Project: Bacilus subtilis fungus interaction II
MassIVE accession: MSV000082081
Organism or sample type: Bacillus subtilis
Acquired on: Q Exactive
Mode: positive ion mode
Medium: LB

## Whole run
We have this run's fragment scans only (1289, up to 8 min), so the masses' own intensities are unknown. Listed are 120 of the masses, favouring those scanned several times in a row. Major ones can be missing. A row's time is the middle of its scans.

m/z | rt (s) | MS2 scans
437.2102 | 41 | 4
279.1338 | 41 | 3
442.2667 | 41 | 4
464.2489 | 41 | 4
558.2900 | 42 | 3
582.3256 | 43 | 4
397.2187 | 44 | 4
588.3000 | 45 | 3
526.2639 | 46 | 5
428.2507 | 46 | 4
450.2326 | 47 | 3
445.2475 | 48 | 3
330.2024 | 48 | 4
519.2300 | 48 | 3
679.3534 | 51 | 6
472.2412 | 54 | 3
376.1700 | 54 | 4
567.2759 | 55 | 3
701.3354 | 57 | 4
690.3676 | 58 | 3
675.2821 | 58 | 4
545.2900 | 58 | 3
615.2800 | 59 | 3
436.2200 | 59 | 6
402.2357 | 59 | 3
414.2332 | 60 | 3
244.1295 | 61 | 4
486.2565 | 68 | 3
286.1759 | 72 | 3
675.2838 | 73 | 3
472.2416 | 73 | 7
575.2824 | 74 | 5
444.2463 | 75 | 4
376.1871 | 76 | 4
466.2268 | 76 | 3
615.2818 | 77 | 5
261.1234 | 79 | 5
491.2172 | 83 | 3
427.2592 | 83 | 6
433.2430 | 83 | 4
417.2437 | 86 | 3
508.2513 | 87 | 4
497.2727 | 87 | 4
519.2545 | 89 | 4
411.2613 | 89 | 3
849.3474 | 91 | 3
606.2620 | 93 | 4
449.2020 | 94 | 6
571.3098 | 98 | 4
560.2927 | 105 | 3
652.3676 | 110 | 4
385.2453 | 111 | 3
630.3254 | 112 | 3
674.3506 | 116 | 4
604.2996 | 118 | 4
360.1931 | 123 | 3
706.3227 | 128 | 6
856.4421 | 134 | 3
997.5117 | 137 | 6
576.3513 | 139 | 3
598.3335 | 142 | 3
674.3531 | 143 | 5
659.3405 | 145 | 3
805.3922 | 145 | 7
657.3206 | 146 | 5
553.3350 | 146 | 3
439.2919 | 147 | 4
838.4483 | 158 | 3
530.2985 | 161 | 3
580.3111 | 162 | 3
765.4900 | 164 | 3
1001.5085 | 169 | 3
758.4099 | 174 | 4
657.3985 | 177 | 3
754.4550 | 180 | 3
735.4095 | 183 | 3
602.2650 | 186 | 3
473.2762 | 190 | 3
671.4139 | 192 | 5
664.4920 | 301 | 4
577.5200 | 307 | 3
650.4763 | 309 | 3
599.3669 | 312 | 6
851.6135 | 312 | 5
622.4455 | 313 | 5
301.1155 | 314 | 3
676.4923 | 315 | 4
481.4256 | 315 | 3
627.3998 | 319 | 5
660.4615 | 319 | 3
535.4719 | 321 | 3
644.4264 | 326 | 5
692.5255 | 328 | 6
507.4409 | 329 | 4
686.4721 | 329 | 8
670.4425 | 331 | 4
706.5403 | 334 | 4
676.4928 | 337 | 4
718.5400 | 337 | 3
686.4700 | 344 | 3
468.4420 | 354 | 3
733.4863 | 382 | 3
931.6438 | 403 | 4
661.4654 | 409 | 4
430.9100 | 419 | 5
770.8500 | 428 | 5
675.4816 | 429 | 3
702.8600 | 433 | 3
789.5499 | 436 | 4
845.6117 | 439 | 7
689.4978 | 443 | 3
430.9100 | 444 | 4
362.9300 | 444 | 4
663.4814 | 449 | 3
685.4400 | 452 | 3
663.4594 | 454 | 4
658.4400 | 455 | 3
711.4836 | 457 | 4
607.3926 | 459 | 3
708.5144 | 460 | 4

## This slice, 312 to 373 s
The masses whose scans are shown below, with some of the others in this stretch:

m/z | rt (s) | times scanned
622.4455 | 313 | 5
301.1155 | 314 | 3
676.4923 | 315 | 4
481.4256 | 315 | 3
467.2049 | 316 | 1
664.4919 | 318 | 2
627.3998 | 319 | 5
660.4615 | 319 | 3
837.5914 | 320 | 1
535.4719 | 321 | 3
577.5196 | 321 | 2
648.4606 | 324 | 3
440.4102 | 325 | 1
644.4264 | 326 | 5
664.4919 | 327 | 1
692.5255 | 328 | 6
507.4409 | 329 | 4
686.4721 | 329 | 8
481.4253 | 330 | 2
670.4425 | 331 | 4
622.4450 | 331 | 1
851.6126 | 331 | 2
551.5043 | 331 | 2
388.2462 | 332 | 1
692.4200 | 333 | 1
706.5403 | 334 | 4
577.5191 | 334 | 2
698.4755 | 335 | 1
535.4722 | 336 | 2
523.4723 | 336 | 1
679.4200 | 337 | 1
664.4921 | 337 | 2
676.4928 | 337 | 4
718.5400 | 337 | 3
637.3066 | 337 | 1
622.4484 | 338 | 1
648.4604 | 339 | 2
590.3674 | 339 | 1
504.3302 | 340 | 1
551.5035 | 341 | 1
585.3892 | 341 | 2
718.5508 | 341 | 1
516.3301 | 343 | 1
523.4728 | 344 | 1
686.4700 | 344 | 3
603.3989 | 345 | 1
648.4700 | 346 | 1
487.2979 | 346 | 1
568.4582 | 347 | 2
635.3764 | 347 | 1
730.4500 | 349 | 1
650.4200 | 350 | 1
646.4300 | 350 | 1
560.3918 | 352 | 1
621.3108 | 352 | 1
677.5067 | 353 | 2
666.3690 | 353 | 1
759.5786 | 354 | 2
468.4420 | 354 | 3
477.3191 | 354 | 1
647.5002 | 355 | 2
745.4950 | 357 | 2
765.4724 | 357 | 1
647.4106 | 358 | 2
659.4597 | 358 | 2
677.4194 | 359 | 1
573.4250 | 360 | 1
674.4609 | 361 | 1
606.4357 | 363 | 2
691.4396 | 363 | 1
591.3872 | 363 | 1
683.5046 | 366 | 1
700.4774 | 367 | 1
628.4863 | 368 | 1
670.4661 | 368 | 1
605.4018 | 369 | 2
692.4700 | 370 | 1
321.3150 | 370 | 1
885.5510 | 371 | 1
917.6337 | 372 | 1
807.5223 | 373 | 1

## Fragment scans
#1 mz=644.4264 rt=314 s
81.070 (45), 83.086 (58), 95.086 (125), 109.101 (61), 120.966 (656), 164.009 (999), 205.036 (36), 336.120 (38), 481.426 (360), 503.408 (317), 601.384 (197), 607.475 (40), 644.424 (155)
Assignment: Lipid PE 27:0 (C32H64NO8P, [M+Na]+); chains and positions are not fixed. Another ion of the same compound would help confirm this.
Assigned peaks: 81.070 C6H9+ | 83.086 C6H11+ | 95.086 C7H11+ | 109.101 C8H13+ | 164.009 C2H8NNaO4P+ | 481.426 C30H57O4+ loss of C2H7NNaO4P | 503.408 C30H56NaO4+ loss of C2H8NO4P | 601.384 C30H59NaO8P+ loss of C2H5N | 644.424 C32H64NNaO8P+ (precursor)

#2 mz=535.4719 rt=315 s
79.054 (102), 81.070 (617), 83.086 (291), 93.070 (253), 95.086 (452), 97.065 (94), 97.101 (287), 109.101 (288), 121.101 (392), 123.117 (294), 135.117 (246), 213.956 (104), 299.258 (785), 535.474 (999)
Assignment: Best ion formula, uncertain: C34H63O4+.
Assigned peaks: 79.054 C6H7+ | 81.070 C6H9+ | 83.086 C6H11+ | 93.070 C7H9+ | 95.086 C7H11+ | 97.065 C6H9O+ | 97.101 C7H13+ | 109.101 C8H13+ | 121.101 C9H13+ | 123.117 C9H15+ | 135.117 C10H15+ | 299.258 C18H35O3+ | 535.474 C34H63O4+ (precursor)

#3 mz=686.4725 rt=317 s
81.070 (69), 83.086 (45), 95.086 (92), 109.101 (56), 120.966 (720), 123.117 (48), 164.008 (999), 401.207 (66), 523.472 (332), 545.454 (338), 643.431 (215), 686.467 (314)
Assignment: Ion C35H70NNaO8P+, likely [M+Na]+ of C35H70NO8P; structure open. Likely class: Glycerophospholipids.
Assigned peaks: 81.070 C6H9+ | 83.086 C6H11+ | 95.086 C7H11+ | 109.101 C8H13+ | 123.117 C9H15+ | 164.008 C2H8NNaO4P+ | 401.207 C18H35NaO6P+ | 545.454 C33H62NaO4+ loss of C2H8NO4P | 643.431 C33H65NaO8P+ loss of C2H5N | 686.467 C35H70NNaO8P+ (precursor)

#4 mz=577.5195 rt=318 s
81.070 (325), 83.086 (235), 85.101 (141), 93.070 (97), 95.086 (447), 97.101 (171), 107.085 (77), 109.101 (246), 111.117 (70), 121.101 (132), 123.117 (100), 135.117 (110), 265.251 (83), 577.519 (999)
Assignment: Best ion formula, uncertain: C37H69O4+.
Assigned peaks: 81.070 C6H9+ | 83.086 C6H11+ | 85.101 C6H13+ | 93.070 C7H9+ | 95.086 C7H11+ | 97.101 C7H13+ | 107.085 C8H11+ | 109.101 C8H13+ | 111.117 C8H15+ | 121.101 C9H13+ | 123.117 C9H15+ | 135.117 C10H15+ | 577.519 C37H69O4+ (precursor)

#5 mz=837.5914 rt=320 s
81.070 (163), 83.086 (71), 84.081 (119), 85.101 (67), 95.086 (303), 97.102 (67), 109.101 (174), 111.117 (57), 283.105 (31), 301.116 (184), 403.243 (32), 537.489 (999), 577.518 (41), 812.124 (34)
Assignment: Ion C43H86N2O11P+, likely [M+H]+ of C43H85N2O11P; structure open. Likely class: Glycerophospholipids.
Assigned peaks: 81.070 C6H9+ | 83.086 C6H11+ | 84.081 C5H10N+ | 85.101 C6H13+ | 95.086 C7H11+ | 97.102 C7H13+ | 109.101 C8H13+ | 111.117 C8H15+
Candidates for C43H85N2O11P [M+H]+, with the chance of each: CCCCCCCCCCCCCCCC(=O)OC(COC(=O)CCCCCCCCCCCCCC)COP(=O)(O)OCC(O)COC(=O)C(N)CCCCN, p=0.17 | CCCCCCCCCCCCCCCC(=O)OCC(COP(=O)(O)OCC(O)COC(=O)C(N)CCCCN)OC(=O)CCCCCCCCCCCCCC (in silico), p=0.06 | not listed, p=0.77

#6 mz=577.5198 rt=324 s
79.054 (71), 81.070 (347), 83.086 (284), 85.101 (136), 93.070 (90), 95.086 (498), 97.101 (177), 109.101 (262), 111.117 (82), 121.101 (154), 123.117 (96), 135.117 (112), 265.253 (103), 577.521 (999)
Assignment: Best ion formula, uncertain: C37H69O4+.
Assigned peaks: 79.054 C6H7+ | 81.070 C6H9+ | 83.086 C6H11+ | 85.101 C6H13+ | 93.070 C7H9+ | 95.086 C7H11+ | 97.101 C7H13+ | 109.101 C8H13+ | 111.117 C8H15+ | 121.101 C9H13+ | 123.117 C9H15+ | 135.117 C10H15+ | 265.253 C18H33O+ | 577.521 C37H69O4+ (precursor)

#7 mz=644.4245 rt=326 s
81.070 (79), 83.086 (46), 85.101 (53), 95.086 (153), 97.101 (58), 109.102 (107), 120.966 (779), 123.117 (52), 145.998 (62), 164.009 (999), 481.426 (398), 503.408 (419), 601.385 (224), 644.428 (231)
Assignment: Probably PE 27:0, C32H64NO8P, as [M+Na]+. Another ion of the same compound would help confirm this.
Assigned peaks: 81.070 C6H9+ | 83.086 C6H11+ | 85.101 C6H13+ | 95.086 C7H11+ | 97.101 C7H13+ | 109.102 C8H13+ | 123.117 C9H15+ | 145.998 C2H6NNaO3P+ | 164.009 C2H8NNaO4P+ | 503.408 C30H56NaO4+ loss of C2H8NO4P | 601.385 C30H59NaO8P+ loss of C2H5N | 644.428 C32H64NNaO8P+ (precursor)

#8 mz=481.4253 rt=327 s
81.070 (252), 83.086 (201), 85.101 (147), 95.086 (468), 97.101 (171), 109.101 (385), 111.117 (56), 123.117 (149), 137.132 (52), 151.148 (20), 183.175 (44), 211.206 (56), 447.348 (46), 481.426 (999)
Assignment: Best ion formula, uncertain: C30H57O4+.
Assigned peaks: 81.070 C6H9+ | 83.086 C6H11+ | 85.101 C6H13+ | 95.086 C7H11+ | 97.101 C7H13+ | 109.101 C8H13+ | 111.117 C8H15+ | 123.117 C9H15+ | 137.132 C10H17+ | 151.148 C11H19+ | 183.175 C12H23O+ | 211.206 C14H27O+ | 481.426 C30H57O4+ (precursor)

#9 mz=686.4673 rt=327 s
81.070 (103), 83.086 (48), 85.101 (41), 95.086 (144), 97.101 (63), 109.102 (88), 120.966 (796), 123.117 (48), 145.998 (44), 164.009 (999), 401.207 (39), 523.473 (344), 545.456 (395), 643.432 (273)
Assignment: Fragments with one fitting formula: 109.102 C8H13+, 97.101 C7H13+, 95.086 C7H11+, 81.070 C6H9+.

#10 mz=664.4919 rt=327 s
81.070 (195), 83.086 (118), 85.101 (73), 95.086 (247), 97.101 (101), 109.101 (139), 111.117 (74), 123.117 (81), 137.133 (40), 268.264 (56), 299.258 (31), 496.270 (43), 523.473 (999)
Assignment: Appears at about the same time as scan 3, and the two masses fit one molecule, C35H70NO8P, as [M+Na]+ there and [M+H]+ here. Level 3: PE 30:0 | C35H70NO8P | [M+H]+. Sum composition; the individual chains are not resolved.
Assigned peaks: 81.070 C6H9+ | 83.086 C6H11+ | 85.101 C6H13+ | 95.086 C7H11+ | 97.101 C7H13+ | 109.101 C8H13+ | 111.117 C8H15+ | 123.117 C9H15+ | 137.133 C10H17+ | 268.264 C17H34NO+ | 523.473 C33H63O4+ loss of C2H8NO4P

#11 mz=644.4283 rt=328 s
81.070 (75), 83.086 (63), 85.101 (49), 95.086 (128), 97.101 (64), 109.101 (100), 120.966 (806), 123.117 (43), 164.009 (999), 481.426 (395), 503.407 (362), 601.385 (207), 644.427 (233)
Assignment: Probably PE 27:0, C32H64NO8P, as [M+Na]+. Another ion of the same compound would help confirm this.
Assigned peaks: 81.070 C6H9+ | 83.086 C6H11+ | 85.101 C6H13+ | 95.086 C7H11+ | 97.101 C7H13+ | 109.101 C8H13+ | 123.117 C9H15+ | 164.009 C2H8NNaO4P+ | 503.407 C30H56NaO4+ loss of C2H8NO4P | 601.385 C30H59NaO8P+ loss of C2H5N | 644.427 C32H64NNaO8P+ (precursor)

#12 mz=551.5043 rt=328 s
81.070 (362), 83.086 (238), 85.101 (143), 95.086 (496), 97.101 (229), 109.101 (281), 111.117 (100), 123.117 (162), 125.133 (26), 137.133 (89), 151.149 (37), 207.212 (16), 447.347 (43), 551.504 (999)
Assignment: Best ion formula, uncertain: C35H67O4+. Likely class: Glycerolipids.
Assigned peaks: 81.070 C6H9+ | 83.086 C6H11+ | 85.101 C6H13+ | 95.086 C7H11+ | 97.101 C7H13+ | 109.101 C8H13+ | 111.117 C8H15+ | 123.117 C9H15+ | 125.133 C9H17+ | 137.133 C10H17+ | 151.149 C11H19+ | 551.504 C35H67O4+ (precursor)

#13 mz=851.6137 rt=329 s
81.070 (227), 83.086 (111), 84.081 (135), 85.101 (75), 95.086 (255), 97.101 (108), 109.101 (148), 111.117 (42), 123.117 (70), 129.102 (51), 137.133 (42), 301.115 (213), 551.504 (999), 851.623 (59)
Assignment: Ion C44H88N2O11P+, likely [M+H]+ of C44H87N2O11P; structure open. Likely class: Glycerophospholipids.
Assigned peaks: 81.070 C6H9+ | 83.086 C6H11+ | 84.081 C5H10N+ | 85.101 C6H13+ | 95.086 C7H11+ | 97.101 C7H13+ | 109.101 C8H13+ | 111.117 C8H15+ | 123.117 C9H15+ | 129.102 C6H13N2O+ | 137.133 C10H17+
Candidates for C44H87N2O11P [M+H]+, with the chance of each: CCC(C)CCCCCCCCCCCCC(=O)OCC(COP(=O)(O)OCC(O)COC(=O)C(N)CCCCN)OC(=O)CCCCCCCCCCC(C)CC, p=0.29 | CCCCCCCCCCCCCCCC(=O)OCC(COP(=O)(O)OCC(O)COC(=O)C(N)CCCCN)OC(=O)CCCCCCCCCCCCCCC, p=0.17 | CCCCCCCCCCCCCCCCC(=O)OCC(COP(=O)(O)OCC(O)COC(=O)C(N)CCCCN)OC(=O)CCCCCCCCCCCCCC, p=0.13 | not listed, p=0.41

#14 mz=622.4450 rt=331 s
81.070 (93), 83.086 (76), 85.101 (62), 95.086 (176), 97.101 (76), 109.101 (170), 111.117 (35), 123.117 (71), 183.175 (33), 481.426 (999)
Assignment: This mass peaks at the same time as that of scan 1, and the two masses fit one molecule, C32H64NO8P, as [M+Na]+ there and [M+H]+ here. PE 27:0, C32H64NO8P, [M+H]+; phosphatidylethanolamine by its class-specific fragments.
Assigned peaks: 81.070 C6H9+ | 83.086 C6H11+ | 85.101 C6H13+ | 95.086 C7H11+ | 97.101 C7H13+ | 109.101 C8H13+ | 123.117 C9H15+ | 481.426 C30H57O4+ loss of C2H8NO4P

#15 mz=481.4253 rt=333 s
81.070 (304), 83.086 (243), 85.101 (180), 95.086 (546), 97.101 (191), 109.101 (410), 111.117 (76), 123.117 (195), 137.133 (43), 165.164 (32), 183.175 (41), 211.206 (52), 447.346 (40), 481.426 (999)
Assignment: Best ion formula, uncertain: C30H57O4+.
Assigned peaks: 81.070 C6H9+ | 83.086 C6H11+ | 85.101 C6H13+ | 95.086 C7H11+ | 97.101 C7H13+ | 109.101 C8H13+ | 111.117 C8H15+ | 123.117 C9H15+ | 137.133 C10H17+ | 165.164 C12H21+ | 183.175 C12H23O+ | 211.206 C14H27O+ | 481.426 C30H57O4+ (precursor)

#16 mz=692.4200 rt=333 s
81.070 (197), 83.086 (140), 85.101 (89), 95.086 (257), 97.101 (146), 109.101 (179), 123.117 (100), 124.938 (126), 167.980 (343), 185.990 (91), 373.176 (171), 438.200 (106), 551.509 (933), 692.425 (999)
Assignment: Fragments with one fitting formula: 123.117 C9H15+, 109.101 C8H13+, 97.101 C7H13+, 95.086 C7H11+, 85.101 C6H13+, 83.086 C6H11+, 81.070 C6H9+.

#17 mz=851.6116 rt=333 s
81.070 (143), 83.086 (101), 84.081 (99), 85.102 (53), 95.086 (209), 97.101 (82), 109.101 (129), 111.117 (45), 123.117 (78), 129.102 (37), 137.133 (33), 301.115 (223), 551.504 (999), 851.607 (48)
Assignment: Ion C44H88N2O11P+, likely [M+H]+ of C44H87N2O11P; structure open. Likely class: Glycerophospholipids.
Assigned peaks: 81.070 C6H9+ | 83.086 C6H11+ | 84.081 C5H10N+ | 85.102 C6H13+ | 95.086 C7H11+ | 97.101 C7H13+ | 109.101 C8H13+ | 111.117 C8H15+ | 123.117 C9H15+ | 851.607 C44H88N2O11P+ (precursor)
Candidates for C44H87N2O11P [M+H]+, with the chance of each: CCC(C)CCCCCCCCCCCCC(=O)OCC(COP(=O)(O)OCC(O)COC(=O)C(N)CCCCN)OC(=O)CCCCCCCCCCC(C)CC, p=0.29 | CCCCCCCCCCCCCCCC(=O)OCC(COP(=O)(O)OCC(O)COC(=O)C(N)CCCCN)OC(=O)CCCCCCCCCCCCCCC, p=0.17 | CCCCCCCCCCCCCCCCC(=O)OCC(COP(=O)(O)OCC(O)COC(=O)C(N)CCCCN)OC(=O)CCCCCCCCCCCCCC, p=0.13 | not listed, p=0.41

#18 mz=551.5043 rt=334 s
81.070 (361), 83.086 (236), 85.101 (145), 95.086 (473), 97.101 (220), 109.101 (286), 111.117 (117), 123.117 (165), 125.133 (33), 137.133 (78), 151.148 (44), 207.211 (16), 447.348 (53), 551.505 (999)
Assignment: Best ion formula, uncertain: C35H67O4+. Likely class: Glycerolipids.
Assigned peaks: 81.070 C6H9+ | 83.086 C6H11+ | 85.101 C6H13+ | 95.086 C7H11+ | 97.101 C7H13+ | 109.101 C8H13+ | 111.117 C8H15+ | 123.117 C9H15+ | 125.133 C9H17+ | 137.133 C10H17+ | 151.148 C11H19+ | 551.505 C35H67O4+ (precursor)

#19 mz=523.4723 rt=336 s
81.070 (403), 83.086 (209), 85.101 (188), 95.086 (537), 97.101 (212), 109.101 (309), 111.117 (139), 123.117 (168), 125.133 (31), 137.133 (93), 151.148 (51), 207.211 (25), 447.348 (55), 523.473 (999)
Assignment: Best ion formula, uncertain: C33H63O4+.
Assigned peaks: 81.070 C6H9+ | 83.086 C6H11+ | 85.101 C6H13+ | 95.086 C7H11+ | 97.101 C7H13+ | 109.101 C8H13+ | 111.117 C8H15+ | 123.117 C9H15+ | 125.133 C9H17+ | 137.133 C10H17+ | 151.148 C11H19+ | 207.211 C15H27+ | 523.473 C33H63O4+ (precursor)

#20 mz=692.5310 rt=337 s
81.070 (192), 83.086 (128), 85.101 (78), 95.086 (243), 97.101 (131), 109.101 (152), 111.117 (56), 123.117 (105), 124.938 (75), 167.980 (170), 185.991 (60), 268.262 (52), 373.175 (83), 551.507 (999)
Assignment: Fragments with one fitting formula: 123.117 C9H15+, 111.117 C8H15+, 109.101 C8H13+, 97.101 C7H13+, 95.086 C7H11+, 85.101 C6H13+, 83.086 C6H11+, 81.070 C6H9+.

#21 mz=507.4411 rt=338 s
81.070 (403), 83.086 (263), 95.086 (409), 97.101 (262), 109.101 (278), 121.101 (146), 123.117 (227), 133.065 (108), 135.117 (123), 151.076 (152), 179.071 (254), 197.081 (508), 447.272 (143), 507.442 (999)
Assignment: Ion C32H59O4+, likely [M+H-H2O]+ of C32H60O5; structure open. Likely class: Glycerolipids.
Assigned peaks: 81.070 C6H9+ | 83.086 C6H11+ | 95.086 C7H11+ | 97.101 C7H13+ | 109.101 C8H13+ | 121.101 C9H13+ | 123.117 C9H15+ | 133.065 C9H9O+ | 135.117 C10H15+ | 151.076 C9H11O2+ | 179.071 C10H11O3+ | 197.081 C10H13O4+ | 507.442 C32H59O4+ (precursor)

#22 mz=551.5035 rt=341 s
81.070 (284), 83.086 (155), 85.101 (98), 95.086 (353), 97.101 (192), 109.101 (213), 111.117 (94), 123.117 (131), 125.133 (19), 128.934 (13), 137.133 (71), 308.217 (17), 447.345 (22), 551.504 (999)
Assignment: Best ion formula, uncertain: C35H67O4+. Likely class: Glycerolipids.
Assigned peaks: 81.070 C6H9+ | 83.086 C6H11+ | 85.101 C6H13+ | 95.086 C7H11+ | 97.101 C7H13+ | 109.101 C8H13+ | 111.117 C8H15+ | 123.117 C9H15+ | 125.133 C9H17+ | 137.133 C10H17+ | 551.504 C35H67O4+ (precursor)

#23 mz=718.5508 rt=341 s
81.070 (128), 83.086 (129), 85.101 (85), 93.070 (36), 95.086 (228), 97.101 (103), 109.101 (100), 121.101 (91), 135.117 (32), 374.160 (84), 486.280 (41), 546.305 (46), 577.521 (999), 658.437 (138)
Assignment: Fragments with one fitting formula: 121.101 C9H13+, 109.101 C8H13+, 97.101 C7H13+, 95.086 C7H11+, 85.101 C6H13+, 83.086 C6H11+, 81.070 C6H9+. Candidate ion formulas, none certain: C39H76NO10+ 0.16.

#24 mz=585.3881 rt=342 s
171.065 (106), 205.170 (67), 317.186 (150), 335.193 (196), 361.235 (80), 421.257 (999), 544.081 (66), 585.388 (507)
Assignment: Best ion formula, uncertain: C32H54N2NaO6+. Another ion of the same compound would help confirm this.
Assigned peaks: 171.065 C8H11O4+ | 205.170 C13H21N2+ | 335.193 C16H28N2NaO4+ | 585.388 C32H54N2NaO6+ (precursor)

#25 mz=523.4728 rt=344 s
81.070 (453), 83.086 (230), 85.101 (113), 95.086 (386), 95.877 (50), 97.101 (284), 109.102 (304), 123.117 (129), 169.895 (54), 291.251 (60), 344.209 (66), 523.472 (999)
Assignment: Best ion formula, uncertain: C33H63O4+.
Assigned peaks: 81.070 C6H9+ | 83.086 C6H11+ | 85.101 C6H13+ | 95.086 C7H11+ | 97.101 C7H13+ | 109.102 C8H13+ | 123.117 C9H15+ | 523.472 C33H63O4+ (precursor)

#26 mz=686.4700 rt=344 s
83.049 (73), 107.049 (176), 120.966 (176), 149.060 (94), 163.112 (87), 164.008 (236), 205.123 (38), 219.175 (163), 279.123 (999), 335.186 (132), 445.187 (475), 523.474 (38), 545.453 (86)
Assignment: Ion C35H70NNaO8P+, likely [M+Na]+ of C35H70NO8P; structure open. Likely class: Glycerophospholipids. A better scan would help confirm this.
Assigned peaks: 83.049 C5H7O+ | 107.049 C7H7O+ | 149.060 C9H9O2+ | 163.112 C11H15O+ | 164.008 C2H8NNaO4P+ | 219.175 C15H23O+ | 279.123 C15H19O5+ | 335.186 C19H27O5+ | 545.453 C33H62NaO4+ loss of C2H8NO4P

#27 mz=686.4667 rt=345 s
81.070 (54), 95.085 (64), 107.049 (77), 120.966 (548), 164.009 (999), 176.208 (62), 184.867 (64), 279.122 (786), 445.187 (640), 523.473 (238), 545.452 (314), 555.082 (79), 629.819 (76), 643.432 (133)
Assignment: Best ion formula, uncertain: C40H64NO8+. A better scan would help confirm this.

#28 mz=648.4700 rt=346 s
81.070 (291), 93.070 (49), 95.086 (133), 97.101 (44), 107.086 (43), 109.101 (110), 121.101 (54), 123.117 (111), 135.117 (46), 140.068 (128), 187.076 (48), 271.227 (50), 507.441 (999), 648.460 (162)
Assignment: Candidate ion formulas, none certain: C34H66NO10+ 0.62. If right, neutral C34H62O10, [M+NH4]+. Assuming C34H66NO10+: assigned ions: 507.441 C32H59O4+, 271.227 C16H31O3+, 187.076 C12H11O2+, 135.117 C10H15+, 123.117 C9H15+, 121.101 C9H13+, 109.101 C8H13+, 107.086 C8H11+, 97.101 C7H13+, 95.086 C7H11+, 93.070 C7H9+, 81.070 C6H9+.

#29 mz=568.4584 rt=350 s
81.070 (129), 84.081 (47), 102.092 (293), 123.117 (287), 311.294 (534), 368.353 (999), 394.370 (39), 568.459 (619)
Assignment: The ion is C33H62NO6+. Likely class: Fatty Acyls.
Assigned peaks: 81.070 C6H9+ | 84.081 C5H10N+ | 102.092 C5H12NO+ | 123.117 C9H15+ | 311.294 C20H39O2+ | 368.353 C23H46NO2+ | 568.459 C33H62NO6+ (precursor)

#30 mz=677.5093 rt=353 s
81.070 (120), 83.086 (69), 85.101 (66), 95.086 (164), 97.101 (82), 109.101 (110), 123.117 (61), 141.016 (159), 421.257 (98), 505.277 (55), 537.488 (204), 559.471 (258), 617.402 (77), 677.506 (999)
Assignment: Best ion formula, uncertain: C37H70N2NaO7+.
Assigned peaks: 81.070 C6H9+ | 83.086 C6H11+ | 85.101 C6H13+ | 95.086 C7H11+ | 97.101 C7H13+ | 109.101 C8H13+ | 123.117 C9H15+ | 141.016 C4H6NaO4+ | 421.257 C22H38NaO6+ | 677.506 C37H70N2NaO7+ (precursor)

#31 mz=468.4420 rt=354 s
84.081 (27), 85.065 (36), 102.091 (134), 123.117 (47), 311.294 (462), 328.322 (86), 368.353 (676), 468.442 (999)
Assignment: Likely CCCCCCCCCCCCCCCCCC(=O)OCCN1C(C)(C)CC(O)CC1(C)C or a close isomer (C29H57NO3, [M+H]+). Likely class: Fatty Acyls.
Assigned peaks: 85.065 C5H9O+ | 102.091 C5H12NO+ | 123.117 C9H15+ | 311.294 C20H39O2+ loss of C9H19NO | 328.322 C20H42NO2+ loss of C9H16O | 368.353 C23H46NO2+ loss of C6H12O | 468.442 C29H58NO3+ (precursor)

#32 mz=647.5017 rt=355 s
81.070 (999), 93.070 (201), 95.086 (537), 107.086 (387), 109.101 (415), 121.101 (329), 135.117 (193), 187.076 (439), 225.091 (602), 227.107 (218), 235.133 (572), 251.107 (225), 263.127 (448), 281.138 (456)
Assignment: Candidate ion formulas, none certain: C36H72O7P+ 0.60; C38H67N2O6+ 0.12. If right, neutral C36H71O7P, [M+H]+. Assuming C36H72O7P+: assigned ions: 263.127 C15H19O4+, 235.133 C14H19O3+, 227.107 C15H15O2+, 187.076 C12H11O2+, 135.117 C10H15+, 121.101 C9H13+, 109.101 C8H13+, 107.086 C8H11+, 95.086 C7H11+, 93.070 C7H9+, 81.070 C6H9+.

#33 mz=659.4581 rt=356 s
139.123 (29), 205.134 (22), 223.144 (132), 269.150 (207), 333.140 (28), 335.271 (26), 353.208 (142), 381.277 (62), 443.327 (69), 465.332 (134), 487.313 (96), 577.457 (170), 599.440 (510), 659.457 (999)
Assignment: Ion C36H64N2NaO7+, likely [M+Na]+ of C36H64N2O7; structure open.
Assigned peaks: 139.123 C8H15N2+ | 205.134 C12H17N2O+ | 223.144 C12H19N2O2+ | 269.150 C13H21N2O4+ | 381.277 C24H38NaO2+ | 487.313 C26H44N2NaO5+ loss of C10H20O2 | 599.440 C34H60N2NaO5+ loss of C2H4O2 | 659.457 C36H64N2NaO7+ (precursor)

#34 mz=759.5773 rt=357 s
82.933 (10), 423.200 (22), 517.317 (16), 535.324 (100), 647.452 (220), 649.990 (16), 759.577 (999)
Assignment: Candidate ion formulas, none certain: C46H79O8+ 0.68. If right, neutral C46H78O8, [M+H]+. Assuming C46H79O8+: peaks explained: 647.452 C38H63O8+, 535.324 C30H47O8+, 517.317 C30H45O7+, 423.200 C22H31O8+.

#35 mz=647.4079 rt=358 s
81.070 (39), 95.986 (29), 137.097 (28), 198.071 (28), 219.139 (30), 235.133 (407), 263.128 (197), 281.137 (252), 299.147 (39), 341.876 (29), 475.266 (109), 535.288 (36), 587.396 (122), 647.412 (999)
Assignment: Fragments with one fitting formula: 137.097 C9H13O+, 81.070 C6H9+.

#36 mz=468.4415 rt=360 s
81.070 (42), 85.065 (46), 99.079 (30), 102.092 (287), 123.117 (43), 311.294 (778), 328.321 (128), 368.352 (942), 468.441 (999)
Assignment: Likely CCCCCCCCCCCCCCCCCC(=O)OCCN1C(C)(C)CC(O)CC1(C)C or a close isomer (C29H57NO3, [M+H]+). Likely class: Fatty Acyls.
Assigned peaks: 81.070 C6H9+ | 85.065 C5H9O+ | 102.092 C5H12NO+ | 123.117 C9H15+ | 311.294 C20H39O2+ loss of C9H19NO | 328.321 C20H42NO2+ loss of C9H16O | 368.352 C23H46NO2+ loss of C6H12O | 468.441 C29H58NO3+ (precursor)

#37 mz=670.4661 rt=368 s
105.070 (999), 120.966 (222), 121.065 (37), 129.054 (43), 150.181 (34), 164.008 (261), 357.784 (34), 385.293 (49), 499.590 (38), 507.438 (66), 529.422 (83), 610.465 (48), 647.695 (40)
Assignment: Fragments with one fitting formula: 105.070 C8H9+. Candidate ion formulas, none certain: C38H65NNaO7+ 0.12.

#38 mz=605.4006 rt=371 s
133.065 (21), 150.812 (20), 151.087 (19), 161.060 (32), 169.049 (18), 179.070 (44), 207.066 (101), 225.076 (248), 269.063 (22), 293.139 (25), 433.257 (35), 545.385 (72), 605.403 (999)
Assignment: Best ion formula, uncertain: C33H58NaO8+.
Assigned peaks: 133.065 C9H9O+ | 161.060 C10H9O2+ | 169.049 C8H9O4+ | 179.070 C10H11O3+ | 207.066 C11H11O4+ | 225.076 C11H13O5+ | 269.063 C10H14NaO7+ | 293.139 C16H21O5+ | 433.257 C23H38NaO6+ loss of C10H20O2 | 605.403 C33H58NaO8+ (precursor)

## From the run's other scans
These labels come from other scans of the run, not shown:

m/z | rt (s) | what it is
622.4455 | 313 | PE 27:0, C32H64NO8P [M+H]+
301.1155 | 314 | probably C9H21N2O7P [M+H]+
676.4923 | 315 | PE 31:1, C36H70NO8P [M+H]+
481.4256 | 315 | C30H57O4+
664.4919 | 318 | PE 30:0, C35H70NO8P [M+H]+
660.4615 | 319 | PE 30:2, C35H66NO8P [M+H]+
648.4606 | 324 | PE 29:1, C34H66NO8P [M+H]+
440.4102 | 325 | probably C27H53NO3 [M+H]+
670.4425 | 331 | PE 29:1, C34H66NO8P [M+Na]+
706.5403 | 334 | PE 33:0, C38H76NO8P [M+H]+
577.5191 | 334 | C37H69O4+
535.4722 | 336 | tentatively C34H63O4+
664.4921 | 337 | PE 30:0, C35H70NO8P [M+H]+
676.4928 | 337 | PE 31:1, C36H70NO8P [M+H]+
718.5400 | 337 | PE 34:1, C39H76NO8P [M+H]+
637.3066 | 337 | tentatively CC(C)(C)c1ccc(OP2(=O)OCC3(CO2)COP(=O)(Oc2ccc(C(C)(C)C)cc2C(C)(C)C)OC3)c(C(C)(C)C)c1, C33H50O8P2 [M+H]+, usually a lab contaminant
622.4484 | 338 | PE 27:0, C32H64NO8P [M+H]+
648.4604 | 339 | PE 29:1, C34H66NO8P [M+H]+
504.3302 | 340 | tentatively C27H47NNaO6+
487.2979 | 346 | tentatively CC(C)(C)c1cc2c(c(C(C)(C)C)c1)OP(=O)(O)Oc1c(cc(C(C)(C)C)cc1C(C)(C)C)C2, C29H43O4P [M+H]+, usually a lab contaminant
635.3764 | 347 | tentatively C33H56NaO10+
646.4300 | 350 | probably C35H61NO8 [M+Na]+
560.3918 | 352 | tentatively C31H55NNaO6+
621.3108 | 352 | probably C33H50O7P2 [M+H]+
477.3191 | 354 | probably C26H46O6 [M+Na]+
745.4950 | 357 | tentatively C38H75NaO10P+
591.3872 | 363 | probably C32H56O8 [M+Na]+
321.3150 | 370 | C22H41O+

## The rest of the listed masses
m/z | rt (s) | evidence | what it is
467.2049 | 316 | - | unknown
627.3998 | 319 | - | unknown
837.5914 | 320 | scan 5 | probably C43H85N2O11P [M+H]+
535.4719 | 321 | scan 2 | tentatively C34H63O4+
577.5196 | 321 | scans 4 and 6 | tentatively C37H69O4+
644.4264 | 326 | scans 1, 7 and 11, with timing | probably [M+Na]+ of the molecule that gives 622.4450 (PE 27:0)
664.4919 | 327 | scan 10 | PE 30:0, C35H70NO8P [M+H]+
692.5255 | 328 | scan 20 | unknown
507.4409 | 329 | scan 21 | probably C32H60O5 [M+H-H2O]+
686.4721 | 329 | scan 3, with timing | probably [M+Na]+ of the molecule that gives 664.4919 (PE 30:0)
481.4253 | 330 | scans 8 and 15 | tentatively C30H57O4+
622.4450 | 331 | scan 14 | PE 27:0, C32H64NO8P [M+H]+
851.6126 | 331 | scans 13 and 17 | probably C44H87N2O11P [M+H]+
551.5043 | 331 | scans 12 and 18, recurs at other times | tentatively C35H67O4+ (perhaps background, or a peak's tail)
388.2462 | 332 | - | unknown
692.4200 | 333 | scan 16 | unknown
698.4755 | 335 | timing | probably [M+Na]+ of the molecule that gives 676.4928 (PE 31:1)
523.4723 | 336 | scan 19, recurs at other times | tentatively C33H63O4+ (perhaps background, or a peak's tail)
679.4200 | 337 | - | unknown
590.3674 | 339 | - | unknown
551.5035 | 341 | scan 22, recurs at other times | tentatively C35H67O4+ (perhaps background, or a peak's tail)
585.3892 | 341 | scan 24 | tentatively C32H54N2NaO6+
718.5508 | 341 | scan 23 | unknown
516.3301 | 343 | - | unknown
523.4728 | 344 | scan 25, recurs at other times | tentatively C33H63O4+ (perhaps background, or a peak's tail)
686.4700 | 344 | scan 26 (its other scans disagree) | probably C35H70NO8P [M+Na]+
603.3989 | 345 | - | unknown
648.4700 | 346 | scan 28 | unknown
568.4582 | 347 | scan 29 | C33H62NO6+
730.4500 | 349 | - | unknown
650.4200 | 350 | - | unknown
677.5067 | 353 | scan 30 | tentatively C37H70N2NaO7+
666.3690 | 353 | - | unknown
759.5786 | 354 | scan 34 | unknown
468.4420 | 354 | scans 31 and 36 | likely CCCCCCCCCCCCCCCCCC(=O)OCCN1C(C)(C)CC(O)CC1(C)C or an isomer, C29H57NO3 [M+H]+, usually a lab contaminant
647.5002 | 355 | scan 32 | unknown
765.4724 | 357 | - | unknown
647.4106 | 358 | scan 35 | unknown
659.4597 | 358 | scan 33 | probably C36H64N2O7 [M+Na]+
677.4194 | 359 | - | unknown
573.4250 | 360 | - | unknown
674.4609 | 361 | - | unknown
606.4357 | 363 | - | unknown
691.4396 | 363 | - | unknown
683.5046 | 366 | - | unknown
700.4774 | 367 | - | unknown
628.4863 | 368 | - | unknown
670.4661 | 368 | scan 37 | unknown
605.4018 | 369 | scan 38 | tentatively C33H58NaO8+
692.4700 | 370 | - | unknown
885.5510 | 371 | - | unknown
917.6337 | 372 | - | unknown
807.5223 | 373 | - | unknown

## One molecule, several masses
- At 327 s, 2 masses probably come from one molecule, PE 30:0 (C35H70NO8P): 664.4919 [M+H]+ and 686.4721 [M+Na]+.
- At 331 s, 2 masses probably come from one molecule, PE 27:0 (C32H64NO8P): 622.4450 [M+H]+ and 644.4264 [M+Na]+.
- At 337 s, 2 masses probably come from one molecule, PE 31:1 (C36H70NO8P): 676.4928 [M+H]+ and 698.4755 [M+Na]+.